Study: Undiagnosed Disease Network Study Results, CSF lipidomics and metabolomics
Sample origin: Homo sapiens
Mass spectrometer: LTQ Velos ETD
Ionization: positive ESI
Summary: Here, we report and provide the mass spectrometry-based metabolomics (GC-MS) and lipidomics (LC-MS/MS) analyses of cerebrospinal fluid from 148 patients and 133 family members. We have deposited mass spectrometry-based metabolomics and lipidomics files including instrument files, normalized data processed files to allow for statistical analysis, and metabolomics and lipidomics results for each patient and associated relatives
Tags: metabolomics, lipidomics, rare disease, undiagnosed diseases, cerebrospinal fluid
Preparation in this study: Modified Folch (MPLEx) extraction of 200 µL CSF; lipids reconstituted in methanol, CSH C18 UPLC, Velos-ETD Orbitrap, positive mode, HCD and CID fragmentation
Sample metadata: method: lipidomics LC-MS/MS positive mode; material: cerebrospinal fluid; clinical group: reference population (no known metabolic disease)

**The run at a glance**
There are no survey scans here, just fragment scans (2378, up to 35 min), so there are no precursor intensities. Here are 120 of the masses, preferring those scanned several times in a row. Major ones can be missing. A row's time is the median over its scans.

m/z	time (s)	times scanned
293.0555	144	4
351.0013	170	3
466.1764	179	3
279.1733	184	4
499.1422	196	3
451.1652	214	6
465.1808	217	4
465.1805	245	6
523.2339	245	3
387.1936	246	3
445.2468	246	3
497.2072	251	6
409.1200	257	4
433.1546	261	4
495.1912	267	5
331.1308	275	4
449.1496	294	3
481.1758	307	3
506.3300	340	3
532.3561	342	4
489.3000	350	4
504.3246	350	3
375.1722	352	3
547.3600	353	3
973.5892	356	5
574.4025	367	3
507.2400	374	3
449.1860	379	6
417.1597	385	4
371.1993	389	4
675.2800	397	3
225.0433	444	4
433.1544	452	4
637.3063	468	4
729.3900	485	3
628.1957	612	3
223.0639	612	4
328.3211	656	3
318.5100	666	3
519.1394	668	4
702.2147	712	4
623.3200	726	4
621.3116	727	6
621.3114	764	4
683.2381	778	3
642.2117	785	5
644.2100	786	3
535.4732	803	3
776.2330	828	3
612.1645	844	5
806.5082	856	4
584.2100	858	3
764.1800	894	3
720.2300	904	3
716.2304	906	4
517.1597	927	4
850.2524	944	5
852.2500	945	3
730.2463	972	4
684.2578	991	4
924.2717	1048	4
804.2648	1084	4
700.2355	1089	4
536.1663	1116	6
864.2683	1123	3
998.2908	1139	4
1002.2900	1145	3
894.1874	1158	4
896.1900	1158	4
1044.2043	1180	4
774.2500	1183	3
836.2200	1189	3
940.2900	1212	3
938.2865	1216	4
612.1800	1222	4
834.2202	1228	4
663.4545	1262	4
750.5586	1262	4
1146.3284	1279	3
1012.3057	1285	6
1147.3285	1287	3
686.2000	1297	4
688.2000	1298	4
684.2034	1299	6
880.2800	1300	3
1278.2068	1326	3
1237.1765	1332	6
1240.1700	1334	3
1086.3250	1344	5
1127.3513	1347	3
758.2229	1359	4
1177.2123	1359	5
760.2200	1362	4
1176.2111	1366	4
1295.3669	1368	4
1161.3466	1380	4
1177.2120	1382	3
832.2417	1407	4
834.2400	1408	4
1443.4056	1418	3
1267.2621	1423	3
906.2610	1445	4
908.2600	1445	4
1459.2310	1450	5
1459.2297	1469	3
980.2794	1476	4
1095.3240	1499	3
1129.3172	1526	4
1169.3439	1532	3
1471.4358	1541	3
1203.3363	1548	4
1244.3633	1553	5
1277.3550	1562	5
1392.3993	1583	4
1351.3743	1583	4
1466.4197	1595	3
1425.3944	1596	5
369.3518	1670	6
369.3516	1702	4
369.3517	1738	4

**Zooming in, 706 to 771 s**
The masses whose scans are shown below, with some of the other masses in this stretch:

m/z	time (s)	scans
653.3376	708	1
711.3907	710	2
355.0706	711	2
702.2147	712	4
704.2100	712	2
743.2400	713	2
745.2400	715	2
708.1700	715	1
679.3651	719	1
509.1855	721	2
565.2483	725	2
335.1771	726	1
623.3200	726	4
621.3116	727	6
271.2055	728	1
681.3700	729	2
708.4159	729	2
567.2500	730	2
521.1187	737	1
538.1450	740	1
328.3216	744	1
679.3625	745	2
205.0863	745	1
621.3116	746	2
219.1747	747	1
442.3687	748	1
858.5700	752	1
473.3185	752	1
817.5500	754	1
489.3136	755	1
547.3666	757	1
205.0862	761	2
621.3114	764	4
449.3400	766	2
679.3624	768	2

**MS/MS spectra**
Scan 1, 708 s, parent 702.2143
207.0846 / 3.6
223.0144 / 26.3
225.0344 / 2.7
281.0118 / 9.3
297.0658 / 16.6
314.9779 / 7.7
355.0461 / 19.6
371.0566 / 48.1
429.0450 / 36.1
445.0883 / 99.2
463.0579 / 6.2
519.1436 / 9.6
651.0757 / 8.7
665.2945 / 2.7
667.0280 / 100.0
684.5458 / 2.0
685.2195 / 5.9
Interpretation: Likely siloxane background ion. A better scan would help confirm this.

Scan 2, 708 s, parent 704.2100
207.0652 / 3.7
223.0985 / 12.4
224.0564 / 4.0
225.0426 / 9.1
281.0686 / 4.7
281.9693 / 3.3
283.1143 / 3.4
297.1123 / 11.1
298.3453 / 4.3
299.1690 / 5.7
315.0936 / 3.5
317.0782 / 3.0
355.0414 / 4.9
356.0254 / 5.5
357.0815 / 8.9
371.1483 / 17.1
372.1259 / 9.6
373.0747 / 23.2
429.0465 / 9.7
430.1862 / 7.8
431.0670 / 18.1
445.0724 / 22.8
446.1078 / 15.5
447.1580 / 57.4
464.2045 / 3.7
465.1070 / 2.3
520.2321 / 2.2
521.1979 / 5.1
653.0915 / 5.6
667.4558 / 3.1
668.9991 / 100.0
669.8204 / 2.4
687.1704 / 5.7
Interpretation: Likely siloxane background ion. A better scan would help confirm this.

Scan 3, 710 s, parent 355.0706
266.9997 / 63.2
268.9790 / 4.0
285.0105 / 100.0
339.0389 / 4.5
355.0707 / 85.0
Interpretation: Likely siloxane background ion.

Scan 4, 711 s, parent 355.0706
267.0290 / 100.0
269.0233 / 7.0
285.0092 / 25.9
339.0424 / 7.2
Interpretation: Likely siloxane background ion. A better scan would help confirm this.

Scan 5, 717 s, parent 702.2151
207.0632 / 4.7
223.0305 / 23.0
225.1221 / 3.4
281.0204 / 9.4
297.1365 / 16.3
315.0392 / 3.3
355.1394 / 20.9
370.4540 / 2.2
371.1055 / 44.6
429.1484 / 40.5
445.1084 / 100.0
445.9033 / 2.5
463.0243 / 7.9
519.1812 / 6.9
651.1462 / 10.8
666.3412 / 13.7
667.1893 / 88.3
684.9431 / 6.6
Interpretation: Likely siloxane background ion. A better scan would help confirm this.

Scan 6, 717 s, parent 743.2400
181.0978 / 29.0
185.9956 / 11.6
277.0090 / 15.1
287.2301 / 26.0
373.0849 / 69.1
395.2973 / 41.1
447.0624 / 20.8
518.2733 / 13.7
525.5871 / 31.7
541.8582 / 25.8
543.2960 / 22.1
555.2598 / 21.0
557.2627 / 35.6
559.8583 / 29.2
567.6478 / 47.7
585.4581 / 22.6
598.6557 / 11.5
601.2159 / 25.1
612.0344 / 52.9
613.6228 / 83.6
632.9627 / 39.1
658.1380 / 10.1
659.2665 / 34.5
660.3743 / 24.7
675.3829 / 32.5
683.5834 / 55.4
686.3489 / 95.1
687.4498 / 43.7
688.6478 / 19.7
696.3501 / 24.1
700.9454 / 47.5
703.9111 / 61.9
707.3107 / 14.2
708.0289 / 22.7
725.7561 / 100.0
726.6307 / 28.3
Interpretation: Best ion formula, uncertain: C33H43O19+. Some main peaks are unassigned, so the spectrum may be mixed.

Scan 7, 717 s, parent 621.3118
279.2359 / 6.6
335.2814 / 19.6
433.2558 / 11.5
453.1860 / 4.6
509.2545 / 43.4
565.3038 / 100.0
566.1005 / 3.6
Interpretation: Ion formula C33H51O7P2+; adduct and structure open. A better scan would help confirm this.

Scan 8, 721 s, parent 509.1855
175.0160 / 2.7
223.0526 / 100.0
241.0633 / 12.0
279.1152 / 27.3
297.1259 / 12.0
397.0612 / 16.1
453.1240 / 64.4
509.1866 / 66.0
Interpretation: Likely metal adduct ion.

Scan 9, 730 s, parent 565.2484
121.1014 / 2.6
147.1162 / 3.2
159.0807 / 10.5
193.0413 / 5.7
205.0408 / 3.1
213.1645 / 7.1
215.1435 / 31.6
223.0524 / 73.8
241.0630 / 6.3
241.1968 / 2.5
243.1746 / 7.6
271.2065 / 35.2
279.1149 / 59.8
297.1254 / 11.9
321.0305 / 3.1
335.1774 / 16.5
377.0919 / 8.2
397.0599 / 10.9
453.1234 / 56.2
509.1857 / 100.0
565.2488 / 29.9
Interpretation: Best ion formula, uncertain: C29H43O7P2+.
Peaks: 159.0807 C11H11O+; 213.1645 C16H21+; 215.1435 C15H19O+; 223.0524 C11H12O3P+; 241.0630 C11H14O4P+; 243.1746 C17H23O+; 271.2065 C19H27O+; 279.1149 C15H20O3P+; 297.1254 C15H22O4P+; 335.1774 C19H28O3P+; 377.0919 C15H23O7P2+; 397.0599 C17H19O7P2+; 453.1234 C21H27O7P2+; 509.1857 C25H35O7P2+ (loss of C4H8); 565.2488 C29H43O7P2+ (precursor)

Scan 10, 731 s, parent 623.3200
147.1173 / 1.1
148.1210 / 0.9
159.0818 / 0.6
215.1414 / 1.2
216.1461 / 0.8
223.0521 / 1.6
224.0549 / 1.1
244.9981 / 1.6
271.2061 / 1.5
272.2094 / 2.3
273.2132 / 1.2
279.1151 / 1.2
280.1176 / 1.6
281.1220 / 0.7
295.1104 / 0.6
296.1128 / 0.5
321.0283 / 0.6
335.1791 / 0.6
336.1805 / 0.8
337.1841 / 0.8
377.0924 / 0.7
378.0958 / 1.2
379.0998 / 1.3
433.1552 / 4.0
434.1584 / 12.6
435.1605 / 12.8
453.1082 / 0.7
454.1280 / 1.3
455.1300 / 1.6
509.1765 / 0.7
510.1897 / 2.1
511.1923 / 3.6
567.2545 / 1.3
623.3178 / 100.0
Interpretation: Best ion formula, uncertain: C33H51O7P2+. What was isolated is the M+2 isotope of that ion.

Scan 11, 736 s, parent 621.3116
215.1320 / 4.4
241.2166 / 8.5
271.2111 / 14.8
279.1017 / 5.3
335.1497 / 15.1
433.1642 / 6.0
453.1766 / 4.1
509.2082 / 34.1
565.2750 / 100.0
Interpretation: Ion formula C33H51O7P2+; adduct and structure open. A better scan would help confirm this. Some main peaks are unassigned, so the spectrum may be mixed.

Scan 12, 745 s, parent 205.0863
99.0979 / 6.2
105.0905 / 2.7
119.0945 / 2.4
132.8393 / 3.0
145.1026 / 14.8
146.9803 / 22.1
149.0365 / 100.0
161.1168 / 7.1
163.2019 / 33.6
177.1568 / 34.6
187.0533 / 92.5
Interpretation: Best ion formula, uncertain: C12H13O3+. A better scan would help confirm this. Some main peaks are unassigned, so the spectrum may be mixed.

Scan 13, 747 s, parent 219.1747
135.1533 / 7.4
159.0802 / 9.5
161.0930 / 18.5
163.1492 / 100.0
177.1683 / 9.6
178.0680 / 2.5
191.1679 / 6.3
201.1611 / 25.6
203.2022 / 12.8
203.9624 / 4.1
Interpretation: Ion formula C15H23O+; adduct and structure open.
Peaks: 163.1492 C12H19+ (loss of C3H4O)

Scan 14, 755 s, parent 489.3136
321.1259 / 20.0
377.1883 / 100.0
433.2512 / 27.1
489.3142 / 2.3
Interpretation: C29H46O4P+; most likely C29H45O4P as [M+H]+. No structure assigned.
Peaks: 321.1259 C17H22O4P+; 377.1883 C21H30O4P+; 433.2512 C25H38O4P+ (loss of C4H8); 489.3142 C29H46O4P+ (precursor)
Chance of each structure for C29H45O4P [M+H]+: bis(2,4-ditert-butylphenyl) methyl phosphate, COP(=O)(Oc1ccc(C(C)(C)C)cc1C(C)(C)C)Oc1ccc(C(C)(C)C)cc1C(C)(C)C: 37%; other: 63%

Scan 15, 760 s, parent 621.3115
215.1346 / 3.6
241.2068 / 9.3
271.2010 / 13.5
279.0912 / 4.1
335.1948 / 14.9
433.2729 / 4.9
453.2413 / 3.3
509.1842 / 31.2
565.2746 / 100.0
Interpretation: Ion formula C33H51O7P2+; adduct and structure open. A better scan would help confirm this. Some main peaks are unassigned, so the spectrum may be mixed.

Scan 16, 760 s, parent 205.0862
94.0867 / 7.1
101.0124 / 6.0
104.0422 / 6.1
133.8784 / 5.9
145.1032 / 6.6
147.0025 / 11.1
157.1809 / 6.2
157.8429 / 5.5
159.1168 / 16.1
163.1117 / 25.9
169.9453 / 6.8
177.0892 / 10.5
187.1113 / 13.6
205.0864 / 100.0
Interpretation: Best ion formula, uncertain: C12H13O3+. A better scan would help confirm this.

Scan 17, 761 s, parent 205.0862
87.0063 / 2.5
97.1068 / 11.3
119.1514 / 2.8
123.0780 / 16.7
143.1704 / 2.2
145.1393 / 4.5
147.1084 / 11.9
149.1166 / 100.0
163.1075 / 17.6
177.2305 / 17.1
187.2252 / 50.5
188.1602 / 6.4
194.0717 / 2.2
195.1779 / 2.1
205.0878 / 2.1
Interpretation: Best ion formula, uncertain: C12H13O3+. A better scan would help confirm this. Some main peaks are unassigned, so the spectrum may be mixed.

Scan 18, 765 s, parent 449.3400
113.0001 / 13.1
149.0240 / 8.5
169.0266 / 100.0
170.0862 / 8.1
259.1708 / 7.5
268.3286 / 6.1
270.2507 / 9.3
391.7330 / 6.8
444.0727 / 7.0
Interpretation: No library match. Ranked ion formulas (unconfirmed): C24H50O5P+ 0.12.

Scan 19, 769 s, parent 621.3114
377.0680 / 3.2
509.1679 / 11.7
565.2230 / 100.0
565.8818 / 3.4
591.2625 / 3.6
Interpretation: Ion formula C33H51O7P2+; adduct and structure open. A better scan would help confirm this. Some main peaks are unassigned, so the spectrum may be mixed.

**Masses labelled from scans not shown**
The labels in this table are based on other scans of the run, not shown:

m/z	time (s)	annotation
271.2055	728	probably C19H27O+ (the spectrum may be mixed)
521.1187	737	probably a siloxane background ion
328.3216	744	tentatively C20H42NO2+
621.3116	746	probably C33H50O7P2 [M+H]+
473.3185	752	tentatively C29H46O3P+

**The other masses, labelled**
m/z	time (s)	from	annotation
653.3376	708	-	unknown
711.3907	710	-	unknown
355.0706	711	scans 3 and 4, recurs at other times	probably a siloxane background ion (perhaps background, or a peak's tail)
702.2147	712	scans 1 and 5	probably a siloxane background ion
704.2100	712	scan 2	probably a siloxane background ion
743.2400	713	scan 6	tentatively C33H43O19+ (the spectrum may be mixed)
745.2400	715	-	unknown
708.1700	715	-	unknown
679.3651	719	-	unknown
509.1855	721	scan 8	probably a metal adduct ion
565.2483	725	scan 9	tentatively C29H43O7P2+
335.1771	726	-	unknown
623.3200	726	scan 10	perhaps an isotope peak of C33H51O7P2+
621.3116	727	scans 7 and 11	probably C33H51O7P2+
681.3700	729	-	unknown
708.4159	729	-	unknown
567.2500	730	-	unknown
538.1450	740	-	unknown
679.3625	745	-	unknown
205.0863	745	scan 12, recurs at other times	tentatively C12H13O3+ (the spectrum may be mixed) (perhaps background, or a peak's tail)
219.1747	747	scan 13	C15H23O+
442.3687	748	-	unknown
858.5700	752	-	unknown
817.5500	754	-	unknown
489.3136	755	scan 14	probably C29H45O4P [M+H]+
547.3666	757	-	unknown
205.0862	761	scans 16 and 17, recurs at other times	tentatively C12H13O3+ (perhaps background, or a peak's tail)
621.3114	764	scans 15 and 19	probably C33H51O7P2+ (the spectrum may be mixed)
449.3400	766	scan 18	unknown
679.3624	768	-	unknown